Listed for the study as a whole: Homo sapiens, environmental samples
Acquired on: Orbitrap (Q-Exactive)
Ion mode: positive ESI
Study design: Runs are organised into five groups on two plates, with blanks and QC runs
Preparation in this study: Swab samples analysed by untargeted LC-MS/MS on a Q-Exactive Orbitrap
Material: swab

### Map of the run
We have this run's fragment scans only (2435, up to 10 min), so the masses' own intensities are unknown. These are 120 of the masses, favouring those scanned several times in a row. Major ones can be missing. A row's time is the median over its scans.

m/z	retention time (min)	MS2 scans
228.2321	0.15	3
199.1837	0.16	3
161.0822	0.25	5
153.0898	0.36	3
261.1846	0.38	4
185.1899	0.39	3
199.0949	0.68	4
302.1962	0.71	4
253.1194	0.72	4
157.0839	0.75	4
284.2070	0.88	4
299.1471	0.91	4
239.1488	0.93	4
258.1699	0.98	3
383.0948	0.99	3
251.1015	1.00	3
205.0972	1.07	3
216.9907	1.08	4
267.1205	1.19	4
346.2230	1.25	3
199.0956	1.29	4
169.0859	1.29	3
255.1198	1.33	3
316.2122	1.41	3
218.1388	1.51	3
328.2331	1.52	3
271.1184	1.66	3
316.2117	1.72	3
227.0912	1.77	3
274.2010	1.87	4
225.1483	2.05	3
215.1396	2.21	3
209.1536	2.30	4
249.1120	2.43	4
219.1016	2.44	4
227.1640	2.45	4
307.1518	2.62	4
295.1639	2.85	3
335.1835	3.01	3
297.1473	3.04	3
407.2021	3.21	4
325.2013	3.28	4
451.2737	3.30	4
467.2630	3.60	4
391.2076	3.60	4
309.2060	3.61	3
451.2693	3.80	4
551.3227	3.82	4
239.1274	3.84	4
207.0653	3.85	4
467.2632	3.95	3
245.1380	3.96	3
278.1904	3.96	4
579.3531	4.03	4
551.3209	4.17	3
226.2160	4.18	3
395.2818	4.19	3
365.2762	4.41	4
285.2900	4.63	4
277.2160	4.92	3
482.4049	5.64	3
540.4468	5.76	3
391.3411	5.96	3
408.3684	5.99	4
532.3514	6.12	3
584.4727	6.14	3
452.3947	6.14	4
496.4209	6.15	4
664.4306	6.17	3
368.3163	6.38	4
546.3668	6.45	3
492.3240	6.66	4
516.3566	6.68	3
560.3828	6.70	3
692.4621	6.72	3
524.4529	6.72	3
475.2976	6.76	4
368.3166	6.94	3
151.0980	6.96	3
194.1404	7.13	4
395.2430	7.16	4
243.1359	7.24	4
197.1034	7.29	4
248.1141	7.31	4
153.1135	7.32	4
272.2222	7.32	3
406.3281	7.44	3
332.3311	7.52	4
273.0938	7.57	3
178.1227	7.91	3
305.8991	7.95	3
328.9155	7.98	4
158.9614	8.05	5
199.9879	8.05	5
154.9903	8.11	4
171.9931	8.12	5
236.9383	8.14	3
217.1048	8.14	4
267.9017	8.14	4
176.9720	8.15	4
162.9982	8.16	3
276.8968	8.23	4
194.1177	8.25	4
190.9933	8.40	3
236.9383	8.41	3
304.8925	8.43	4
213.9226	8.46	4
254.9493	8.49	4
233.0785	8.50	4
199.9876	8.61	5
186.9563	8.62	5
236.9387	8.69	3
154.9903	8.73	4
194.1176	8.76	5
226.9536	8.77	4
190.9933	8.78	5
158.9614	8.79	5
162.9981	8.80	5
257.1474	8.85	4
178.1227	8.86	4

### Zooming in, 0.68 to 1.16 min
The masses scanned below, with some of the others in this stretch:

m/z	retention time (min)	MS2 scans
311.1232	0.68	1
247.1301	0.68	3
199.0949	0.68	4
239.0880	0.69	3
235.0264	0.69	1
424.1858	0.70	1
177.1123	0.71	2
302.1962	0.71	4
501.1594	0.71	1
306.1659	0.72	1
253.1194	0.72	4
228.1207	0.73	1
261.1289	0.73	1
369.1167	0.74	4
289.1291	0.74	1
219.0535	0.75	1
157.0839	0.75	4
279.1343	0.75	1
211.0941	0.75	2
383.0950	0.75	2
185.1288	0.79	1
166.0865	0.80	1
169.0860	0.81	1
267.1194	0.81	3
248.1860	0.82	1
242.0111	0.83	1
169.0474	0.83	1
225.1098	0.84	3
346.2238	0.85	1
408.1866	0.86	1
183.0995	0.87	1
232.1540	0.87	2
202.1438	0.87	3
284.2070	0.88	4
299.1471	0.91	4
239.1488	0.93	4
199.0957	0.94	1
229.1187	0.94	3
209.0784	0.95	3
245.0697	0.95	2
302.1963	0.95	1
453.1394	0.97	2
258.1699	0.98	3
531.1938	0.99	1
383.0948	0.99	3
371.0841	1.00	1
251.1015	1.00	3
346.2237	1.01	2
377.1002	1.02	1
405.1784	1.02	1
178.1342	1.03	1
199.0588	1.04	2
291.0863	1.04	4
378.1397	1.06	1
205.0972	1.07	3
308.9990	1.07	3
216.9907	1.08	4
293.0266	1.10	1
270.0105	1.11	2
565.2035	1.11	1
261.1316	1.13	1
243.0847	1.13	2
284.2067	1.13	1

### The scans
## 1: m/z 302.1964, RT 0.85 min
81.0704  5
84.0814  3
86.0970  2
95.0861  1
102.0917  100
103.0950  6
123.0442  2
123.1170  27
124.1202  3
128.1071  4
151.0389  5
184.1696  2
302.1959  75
Tentatively CC1(C)CC(OC(=O)CCC(=O)O)CC(C)(C)N1CCO (C15H27NO5, [M+H]+).
Fragment ions:
- 302.1959: precursor
- 151.0389: C8H7O3+
- 128.1071: C7H14NO+
- 123.1170: C9H15+
- 102.0917: C5H12NO+
- 81.0704: C6H9+
Candidates for C15H27NO5 [M+H]+, with the chance of each:
- CC1(C)CC(OC(=O)CCC(=O)O)CC(C)(C)N1CCO 0.66
- CC1(C)CC(O)CC(C)(C)N1CCOC(=O)CCC(=O)O 0.05
- CCON1C(C)(C)CC(OC(=O)CCC(=O)O)CC1(C)C 0.04
- CC(O)N1C(C)(C)CC(OC(=O)CCC(=O)O)CC1(C)C 0.03
- something else 0.22

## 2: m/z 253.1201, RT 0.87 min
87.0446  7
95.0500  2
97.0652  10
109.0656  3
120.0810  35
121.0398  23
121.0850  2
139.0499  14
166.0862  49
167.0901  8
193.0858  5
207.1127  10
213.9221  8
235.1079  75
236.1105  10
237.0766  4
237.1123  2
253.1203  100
Small ions: 120.0810 C8H10N+, 97.0652 C6H9O+, 87.0446 C4H7O2+. Formula: undetermined. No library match.

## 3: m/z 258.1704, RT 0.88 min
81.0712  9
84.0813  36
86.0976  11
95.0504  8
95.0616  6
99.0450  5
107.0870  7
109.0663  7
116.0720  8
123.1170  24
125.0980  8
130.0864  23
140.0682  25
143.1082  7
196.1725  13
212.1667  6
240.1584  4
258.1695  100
Ion formula probably C13H24NO4+.

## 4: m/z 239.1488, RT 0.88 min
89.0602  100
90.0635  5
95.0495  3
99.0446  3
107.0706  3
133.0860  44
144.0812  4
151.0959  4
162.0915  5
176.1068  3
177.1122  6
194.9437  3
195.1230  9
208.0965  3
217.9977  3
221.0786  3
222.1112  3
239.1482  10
Tentatively pentaethylene glycol, OCCOCCOCCOCCOCCO (C10H22O6, [M+H]+). Likely class: Organooxygen compounds.
Fragment ions:
- 239.1482: precursor
- 195.1230: C8H19O5+ (loss of C2H4O)
- 177.1122: C8H17O4+ (loss of C2H6O2)
- 133.0860: C6H13O3+
- 89.0602: C4H9O2+
Candidates for C10H22O6 [M+H]+, with the chance of each:
- pentaethylene glycol, OCCOCCOCCOCCOCCO 0.52
- something else 0.48

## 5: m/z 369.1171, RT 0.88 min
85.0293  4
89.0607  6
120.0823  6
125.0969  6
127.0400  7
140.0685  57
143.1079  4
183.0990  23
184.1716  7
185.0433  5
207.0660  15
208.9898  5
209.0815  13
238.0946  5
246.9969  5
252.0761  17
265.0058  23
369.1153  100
Ion C15H22NaO9+, likely [M+Na]+ of C15H22O9; structure open. A better scan would help confirm this.
Fragment ions:
- 369.1153: precursor
- 209.0815: C11H13O4+
- 207.0660: C11H11O4+
- 183.0990: C8H16NaO3+
- 127.0400: C6H7O3+
- 125.0969: C8H13O+
- 89.0607: C4H9O2+
- 85.0293: C4H5O2+

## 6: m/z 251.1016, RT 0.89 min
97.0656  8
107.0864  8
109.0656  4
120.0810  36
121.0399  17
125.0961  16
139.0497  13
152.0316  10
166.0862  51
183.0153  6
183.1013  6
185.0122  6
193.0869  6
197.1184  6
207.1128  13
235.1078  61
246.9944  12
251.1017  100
Precursor loses CO2 to 207.1128. Small ions: 139.0497 C6H7N2O2+, 125.0961 C8H13O+, 120.0810 C8H10N+, 109.0656 C7H9O+, 97.0656 C6H9O+. Formula candidates: C12H15N2O4+ 0.17. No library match.

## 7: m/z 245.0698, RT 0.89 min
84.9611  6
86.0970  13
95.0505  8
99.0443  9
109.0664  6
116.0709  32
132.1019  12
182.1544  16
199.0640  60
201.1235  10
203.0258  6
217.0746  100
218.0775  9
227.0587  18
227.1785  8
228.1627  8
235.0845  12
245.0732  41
Reads as metal adduct ion. A better scan would help confirm this.

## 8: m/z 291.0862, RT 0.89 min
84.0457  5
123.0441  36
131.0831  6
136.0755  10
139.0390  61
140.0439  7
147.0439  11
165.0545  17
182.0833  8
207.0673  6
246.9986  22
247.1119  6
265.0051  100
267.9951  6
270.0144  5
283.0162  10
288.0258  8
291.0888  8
Likely epicatechin, Oc1cc(O)c2c(c1)OC(c1ccc(O)c(O)c1)C(O)C2 (C15H14O6, [M+H]+).

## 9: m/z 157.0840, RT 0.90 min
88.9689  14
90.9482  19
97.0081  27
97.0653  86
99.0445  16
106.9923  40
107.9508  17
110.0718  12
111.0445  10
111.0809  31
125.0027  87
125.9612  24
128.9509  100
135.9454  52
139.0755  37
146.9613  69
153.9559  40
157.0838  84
Ion formula probably C6H14NaO3+. This spectrum alone may not be enough to confirm it. Much of the strong signal is not assigned to this ion.

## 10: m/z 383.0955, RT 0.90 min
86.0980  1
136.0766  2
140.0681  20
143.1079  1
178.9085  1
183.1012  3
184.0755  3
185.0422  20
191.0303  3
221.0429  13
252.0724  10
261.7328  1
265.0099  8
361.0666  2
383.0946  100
[M+Na]+ of C15H20O10; probably COc1cc(C(=O)OC2OC(CO)C(O)C(O)C2O)cc(O)c1OC or a near isomer.

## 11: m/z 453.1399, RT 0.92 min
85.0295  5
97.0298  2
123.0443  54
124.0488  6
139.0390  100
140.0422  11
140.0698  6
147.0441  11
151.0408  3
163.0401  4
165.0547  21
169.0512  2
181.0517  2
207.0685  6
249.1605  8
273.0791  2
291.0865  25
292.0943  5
[M+H]+ of C21H24O11; a weak lead is Catechin 7-O-glucopyranoside, OCC1OC(Oc2cc(O)c3c(c2)OC(c2ccc(O)c(O)c2)C(O)C3)C(O)C(O)C1O or something close to it. Likely class: Flavonoids.
Fragment ions:
- 291.0865: C15H15O6+
- 165.0547: C9H9O3+
- 163.0401: C9H7O3+
- 147.0441: C9H7O2+
- 139.0390: C7H7O3+
- 123.0443: C7H7O2+
- 85.0295: C4H5O2+

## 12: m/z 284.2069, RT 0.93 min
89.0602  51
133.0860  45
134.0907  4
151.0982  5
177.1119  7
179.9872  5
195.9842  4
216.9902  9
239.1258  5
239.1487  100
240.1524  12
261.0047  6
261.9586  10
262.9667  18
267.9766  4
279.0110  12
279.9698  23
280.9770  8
Ion C12H30NO6+, likely [M+NH4]+ of C12H26O6; structure open. Likely class: Organooxygen compounds. A better scan would help confirm this.
Fragment ions:
- 239.1487: C10H23O6+ (loss of C2H7N)
- 133.0860: C6H13O3+
- 89.0602: C4H9O2+
Candidates for C12H26O6 [M+NH4]+, with the chance of each:
- 3,6,9,12,15-Pentaoxaheptadecan-1-ol, CCOCCOCCOCCOCCOCCO 0.49
- something else 0.51

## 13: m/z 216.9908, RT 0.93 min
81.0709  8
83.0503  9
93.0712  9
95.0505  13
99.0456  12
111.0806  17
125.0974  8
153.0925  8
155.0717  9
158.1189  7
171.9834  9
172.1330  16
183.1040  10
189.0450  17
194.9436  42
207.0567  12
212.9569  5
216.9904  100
Formula: undetermined. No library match.

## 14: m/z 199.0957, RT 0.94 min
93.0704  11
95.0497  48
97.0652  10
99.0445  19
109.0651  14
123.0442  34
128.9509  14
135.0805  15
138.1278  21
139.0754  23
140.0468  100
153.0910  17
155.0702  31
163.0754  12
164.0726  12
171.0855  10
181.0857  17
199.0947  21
Composition C10H15O4+; not identified further. A better scan would help confirm this.
Fragment ions:
- 199.0947: precursor
- 181.0857: C10H13O3+ (loss of H2O)
- 163.0754: C10H11O2+ (loss of 2 H2O)
- 155.0702: C8H11O3+ (loss of C2H4O)
- 153.0910: C9H13O2+ (loss of CH2O2)
- 140.0468: C7H8O3+•
- 139.0754: C8H11O2+ (loss of C2H4O2)
- 135.0805: C9H11O+ (loss of CH2O2 + H2O)
- 123.0442: C7H7O2+ (loss of C3H8O2)
- 109.0651: C7H9O+ (loss of C3H6O3)
- 99.0445: C5H7O2+
- 97.0652: C6H9O+
- 95.0497: C6H7O+
- 93.0704: C7H9+

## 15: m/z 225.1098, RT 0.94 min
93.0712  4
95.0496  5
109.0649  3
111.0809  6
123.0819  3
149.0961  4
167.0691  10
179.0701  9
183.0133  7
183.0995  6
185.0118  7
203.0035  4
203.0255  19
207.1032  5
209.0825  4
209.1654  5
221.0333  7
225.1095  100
Ion formula probably C10H18NaO4+. A better scan would help confirm this.

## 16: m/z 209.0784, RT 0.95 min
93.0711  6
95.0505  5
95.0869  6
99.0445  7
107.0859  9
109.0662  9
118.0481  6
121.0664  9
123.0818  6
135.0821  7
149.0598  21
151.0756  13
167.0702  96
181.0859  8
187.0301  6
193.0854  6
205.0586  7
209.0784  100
Ion C9H14NaO4+, likely [M+Na]+ of C9H14O4; structure open. A better scan would help confirm this.
Fragment ions:
- 209.0784: precursor
- 167.0702: C9H11O3+
- 151.0756: C9H11O2+
- 149.0598: C9H9O2+
- 107.0859: C8H11+
- 99.0445: C5H7O2+

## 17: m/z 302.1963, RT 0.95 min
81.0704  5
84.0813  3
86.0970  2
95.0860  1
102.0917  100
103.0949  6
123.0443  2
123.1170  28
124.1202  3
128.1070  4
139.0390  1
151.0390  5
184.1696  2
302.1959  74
Tentatively CC1(C)CC(OC(=O)CCC(=O)O)CC(C)(C)N1CCO (C15H27NO5, [M+H]+).
Fragment ions:
- 302.1959: precursor
- 151.0390: C8H7O3+
- 128.1070: C7H14NO+
- 123.1170: C9H15+
- 102.0917: C5H12NO+
- 81.0704: C6H9+
Candidates for C15H27NO5 [M+H]+, with the chance of each:
- CC1(C)CC(OC(=O)CCC(=O)O)CC(C)(C)N1CCO 0.66
- CC1(C)CC(O)CC(C)(C)N1CCOC(=O)CCC(=O)O 0.05
- CCON1C(C)(C)CC(OC(=O)CCC(=O)O)CC1(C)C 0.04
- CC(O)N1C(C)(C)CC(OC(=O)CCC(=O)O)CC1(C)C 0.03
- something else 0.22

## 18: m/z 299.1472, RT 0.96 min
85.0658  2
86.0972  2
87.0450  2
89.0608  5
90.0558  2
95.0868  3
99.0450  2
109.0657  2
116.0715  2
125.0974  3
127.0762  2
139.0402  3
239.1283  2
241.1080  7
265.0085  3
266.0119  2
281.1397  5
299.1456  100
Small ions: 127.0762 C7H11O2+, 86.0972 C5H12N+. Formula: undetermined. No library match.

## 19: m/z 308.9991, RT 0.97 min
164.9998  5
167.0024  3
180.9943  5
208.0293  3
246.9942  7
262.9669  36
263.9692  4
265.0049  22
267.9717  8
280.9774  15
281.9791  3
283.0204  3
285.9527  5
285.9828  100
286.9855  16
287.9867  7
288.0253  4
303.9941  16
Probably not a sample metabolite as such: iron adduct ion, FeC11H13N2O3S+.

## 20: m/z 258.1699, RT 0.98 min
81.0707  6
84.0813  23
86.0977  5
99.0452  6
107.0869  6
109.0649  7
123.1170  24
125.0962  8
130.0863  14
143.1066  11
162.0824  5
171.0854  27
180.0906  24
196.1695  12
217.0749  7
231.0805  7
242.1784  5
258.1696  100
Ion formula probably C13H24NO4+.

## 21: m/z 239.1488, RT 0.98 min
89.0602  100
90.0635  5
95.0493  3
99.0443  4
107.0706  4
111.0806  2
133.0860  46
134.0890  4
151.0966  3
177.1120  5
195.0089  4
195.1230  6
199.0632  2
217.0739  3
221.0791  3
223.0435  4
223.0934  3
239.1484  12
Tentatively pentaethylene glycol, OCCOCCOCCOCCOCCO (C10H22O6, [M+H]+). Likely class: Organooxygen compounds.
Fragment ions:
- 239.1484: precursor
- 195.1230: C8H19O5+ (loss of C2H4O)
- 177.1120: C8H17O4+ (loss of C2H6O2)
- 133.0860: C6H13O3+
- 89.0602: C4H9O2+
Candidates for C10H22O6 [M+H]+, with the chance of each:
- pentaethylene glycol, OCCOCCOCCOCCOCCO 0.60
- something else 0.40

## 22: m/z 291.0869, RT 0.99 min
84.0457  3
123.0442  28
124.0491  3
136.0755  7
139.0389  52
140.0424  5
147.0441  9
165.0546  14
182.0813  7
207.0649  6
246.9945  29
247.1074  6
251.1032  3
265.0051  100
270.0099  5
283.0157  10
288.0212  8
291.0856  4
Likely epicatechin, Oc1cc(O)c2c(c1)OC(c1ccc(O)c(O)c1)C(O)C2 (C15H14O6, [M+H]+). Much of the strong signal is not assigned to this ion.

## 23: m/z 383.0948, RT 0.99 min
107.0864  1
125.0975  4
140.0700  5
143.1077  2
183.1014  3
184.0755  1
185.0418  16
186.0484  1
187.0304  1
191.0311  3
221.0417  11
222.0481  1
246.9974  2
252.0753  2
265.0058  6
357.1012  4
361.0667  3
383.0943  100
Ion C15H20NaO10+, likely [M+Na]+ of C15H20O10; structure open.
Fragment ions:
- 383.0943: precursor
- 221.0417: C9H10NaO5+
- 191.0311: C8H8NaO4+
- 185.0418: C6H10NaO5+
- 183.1014: C10H15O3+
- 143.1077: C8H15O2+
- 107.0864: C8H11+

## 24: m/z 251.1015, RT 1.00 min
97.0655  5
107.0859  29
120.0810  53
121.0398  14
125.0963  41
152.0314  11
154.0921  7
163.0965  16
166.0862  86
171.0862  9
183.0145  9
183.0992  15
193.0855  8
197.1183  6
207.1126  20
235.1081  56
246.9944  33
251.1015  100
Ion formula probably C10H16N2NaO4+. A better scan would help confirm this.
Fragment ions:
- 251.1015: precursor
- 183.0992: C8H16NaO3+ (loss of C2N2O)
- 166.0862: C9H12NO2+ (loss of CH4NNaO2)
- 163.0965: C7H15O4+ (loss of C3HN2Na)
- 152.0314: C5H7NNaO3+ (loss of C5H9NO)
- 125.0963: C8H13O+
- 121.0398: C6H5N2O+
- 120.0810: C8H10N+
- 107.0859: C8H11+
- 97.0655: C6H9O+
Candidates for C10H16N2O4 [M+Na]+, with the chance of each:
- 3-(3,6-dioxo-5-propan-2-ylpiperazin-2-yl)propanoic acid, CC(C)C1NC(=O)C(CCC(=O)O)NC1=O 0.20
- something else 0.80

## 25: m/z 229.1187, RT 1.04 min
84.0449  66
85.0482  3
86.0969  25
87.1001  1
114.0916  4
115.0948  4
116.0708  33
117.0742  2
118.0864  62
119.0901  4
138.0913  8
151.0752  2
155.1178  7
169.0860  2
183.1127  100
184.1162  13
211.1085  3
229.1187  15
Formula C10H16N2O4, ion [M+H]+. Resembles Pyroglutamylvaline (CC(C)C(NC(=O)C1CCC(=O)N1)C(=O)O) but not peak for peak; possibly an isomer.
Fragment ions:
- 229.1187: precursor
- 211.1085: C10H15N2O3+ (loss of H2O)
- 183.1127: C9H15N2O2+ (loss of CH2O2)
- 155.1178: C8H15N2O+ (loss of C2H2O3)
- 138.0913: C8H12NO+ (loss of C2H5NO3)
- 118.0864: C5H12NO2+
- 116.0708: C5H10NO2+
- 86.0969: C5H12N+
- 84.0449: C4H6NO+

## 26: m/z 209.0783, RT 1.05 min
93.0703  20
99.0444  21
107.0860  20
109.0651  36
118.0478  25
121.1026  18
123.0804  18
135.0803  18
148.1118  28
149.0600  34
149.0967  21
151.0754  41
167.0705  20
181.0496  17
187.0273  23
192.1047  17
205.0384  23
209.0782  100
Ion formula probably C9H14NaO4+. A better scan would help confirm this.

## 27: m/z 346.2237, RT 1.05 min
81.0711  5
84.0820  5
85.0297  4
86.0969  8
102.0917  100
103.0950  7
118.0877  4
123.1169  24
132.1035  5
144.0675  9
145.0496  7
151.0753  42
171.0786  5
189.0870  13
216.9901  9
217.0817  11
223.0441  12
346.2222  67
Small ions: 123.1169 C9H15+, 102.0917 C5H12NO+, 86.0969 C5H12N+. Formula candidates: C17H32NO6+ 0.13. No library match.

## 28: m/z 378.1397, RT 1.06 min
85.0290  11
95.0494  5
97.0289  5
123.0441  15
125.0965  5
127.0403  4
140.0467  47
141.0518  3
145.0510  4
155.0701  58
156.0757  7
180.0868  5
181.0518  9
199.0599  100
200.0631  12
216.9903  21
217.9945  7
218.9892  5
Comes out with scan 10, and the two masses fit one molecule, C15H20O10, as [M+Na]+ there and [M+NH4]+ here. Going by this scan only: Glucosyringic acid, COc1cc(C(=O)O)cc(OC)c1OC1OC(CO)C(O)C(O)C1O or a close isomer (C15H20O10, [M+NH4]+). Likely class: Tannins.
Fragment ions:
- 199.0599: C9H11O5+
- 180.0868: C6H14NO5+
- 155.0701: C8H11O3+
- 140.0467: C7H8O3+•
- 125.0965: C8H13O+
- 123.0441: C7H7O2+
- 97.0289: C5H5O2+
- 95.0494: C6H7O+
- 85.0290: C4H5O2+
Candidates for C15H20O10 [M+NH4]+, with the chance of each:
- Glucosyringic acid, COc1cc(C(=O)O)cc(OC)c1OC1OC(CO)C(O)C(O)C1O 0.40
- Benzoic acid + 1O, 2MeO, O-Hex, COc1cc(C(=O)OC2OC(CO)C(O)C(O)C2O)cc(OC)c1O 0.12
- something else 0.48

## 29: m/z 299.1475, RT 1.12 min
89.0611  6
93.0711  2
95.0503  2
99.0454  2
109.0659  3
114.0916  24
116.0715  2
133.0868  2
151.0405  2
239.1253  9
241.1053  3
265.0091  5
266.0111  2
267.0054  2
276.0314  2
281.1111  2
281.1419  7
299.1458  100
Ion formula probably C13H24NaO6+. A better scan would help confirm this.

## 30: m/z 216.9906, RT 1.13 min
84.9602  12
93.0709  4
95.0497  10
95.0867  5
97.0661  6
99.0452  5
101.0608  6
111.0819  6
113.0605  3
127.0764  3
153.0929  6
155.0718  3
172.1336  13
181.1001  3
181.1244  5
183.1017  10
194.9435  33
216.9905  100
Formula: undetermined. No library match.

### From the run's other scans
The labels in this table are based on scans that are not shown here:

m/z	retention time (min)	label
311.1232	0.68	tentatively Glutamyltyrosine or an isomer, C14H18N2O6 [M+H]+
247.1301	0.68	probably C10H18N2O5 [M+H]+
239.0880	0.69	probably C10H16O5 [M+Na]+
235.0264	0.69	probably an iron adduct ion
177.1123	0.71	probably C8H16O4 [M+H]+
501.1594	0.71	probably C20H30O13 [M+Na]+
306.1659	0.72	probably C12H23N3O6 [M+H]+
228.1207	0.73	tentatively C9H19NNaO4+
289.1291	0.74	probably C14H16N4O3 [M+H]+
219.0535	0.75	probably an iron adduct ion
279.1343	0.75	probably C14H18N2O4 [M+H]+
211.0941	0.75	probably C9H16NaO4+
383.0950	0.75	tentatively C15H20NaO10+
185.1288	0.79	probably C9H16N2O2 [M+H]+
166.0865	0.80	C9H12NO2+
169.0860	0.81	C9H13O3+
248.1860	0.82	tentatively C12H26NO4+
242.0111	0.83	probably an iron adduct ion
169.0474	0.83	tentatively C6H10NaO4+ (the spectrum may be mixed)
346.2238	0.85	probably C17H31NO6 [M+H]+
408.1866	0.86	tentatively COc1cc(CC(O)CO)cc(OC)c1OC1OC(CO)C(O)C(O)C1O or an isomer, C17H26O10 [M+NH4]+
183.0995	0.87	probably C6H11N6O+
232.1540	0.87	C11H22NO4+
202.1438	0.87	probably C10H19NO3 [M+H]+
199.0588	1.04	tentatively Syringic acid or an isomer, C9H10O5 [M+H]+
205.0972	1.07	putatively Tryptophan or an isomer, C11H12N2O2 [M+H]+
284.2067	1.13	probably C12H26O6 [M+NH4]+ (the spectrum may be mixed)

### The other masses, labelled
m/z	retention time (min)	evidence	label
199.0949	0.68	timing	probably [M+Na]+ of the molecule that gives 177.1123 (C8H16O4)
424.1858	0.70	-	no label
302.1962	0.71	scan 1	tentatively CC1(C)CC(OC(=O)CCC(=O)O)CC(C)(C)N1CCO, C15H27NO5 [M+H]+, usually a lab contaminant
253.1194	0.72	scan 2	no label
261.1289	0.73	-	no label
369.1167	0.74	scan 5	probably C15H22O9 [M+Na]+
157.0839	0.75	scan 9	tentatively C6H14NaO3+ (the spectrum may be mixed)
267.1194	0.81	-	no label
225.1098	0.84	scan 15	tentatively C10H18NaO4+
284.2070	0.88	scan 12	probably C12H26O6 [M+NH4]+
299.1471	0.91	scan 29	tentatively C13H24NaO6+
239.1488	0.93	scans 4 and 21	tentatively pentaethylene glycol, C10H22O6 [M+H]+, usually a lab contaminant
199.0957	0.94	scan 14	probably C10H15O4+
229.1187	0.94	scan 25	tentatively Pyroglutamylvaline or an isomer, C10H16N2O4 [M+H]+
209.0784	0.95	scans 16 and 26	probably C9H14O4 [M+Na]+
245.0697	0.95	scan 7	probably a metal adduct ion
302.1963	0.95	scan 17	tentatively CC1(C)CC(OC(=O)CCC(=O)O)CC(C)(C)N1CCO, C15H27NO5 [M+H]+, usually a lab contaminant
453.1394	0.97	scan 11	tentatively Catechin 7-O-glucopyranoside or an isomer, C21H24O11 [M+H]+
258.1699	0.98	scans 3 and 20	tentatively C13H24NO4+
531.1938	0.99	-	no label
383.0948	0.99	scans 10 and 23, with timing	likely COc1cc(C(=O)OC2OC(CO)C(O)C(O)C2O)cc(O)c1OC or an isomer, C15H20O10 [M+Na]+, though it may just be [M+Na]+ of the molecule that gives 378.1397 (Glucosyringic acid or an isomer)
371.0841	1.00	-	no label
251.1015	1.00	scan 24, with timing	probably [M+Na]+ of the molecule that gives 229.1187 (tentatively Pyroglutamylvaline or an isomer)
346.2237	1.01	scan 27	no label
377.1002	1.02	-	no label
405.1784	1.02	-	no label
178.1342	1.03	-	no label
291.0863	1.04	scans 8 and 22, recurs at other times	likely epicatechin, C15H14O6 [M+H]+ (perhaps background, or a peak's tail)
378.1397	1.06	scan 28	Glucosyringic acid or an isomer, C15H20O10 [M+NH4]+
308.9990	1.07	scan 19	probably an iron adduct ion
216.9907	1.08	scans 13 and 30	no label
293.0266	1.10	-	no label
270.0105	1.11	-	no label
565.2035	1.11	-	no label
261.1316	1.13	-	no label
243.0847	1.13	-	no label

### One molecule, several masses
- At 0.71 min, 2 masses probably come from one molecule, C8H16O4: 177.1123 [M+H]+ and 199.0949 [M+Na]+.
- At 0.94 min, 2 masses probably come from one molecule, tentatively Pyroglutamylvaline or an isomer (C10H16N2O4): 229.1187 [M+H]+ and 251.1015 [M+Na]+.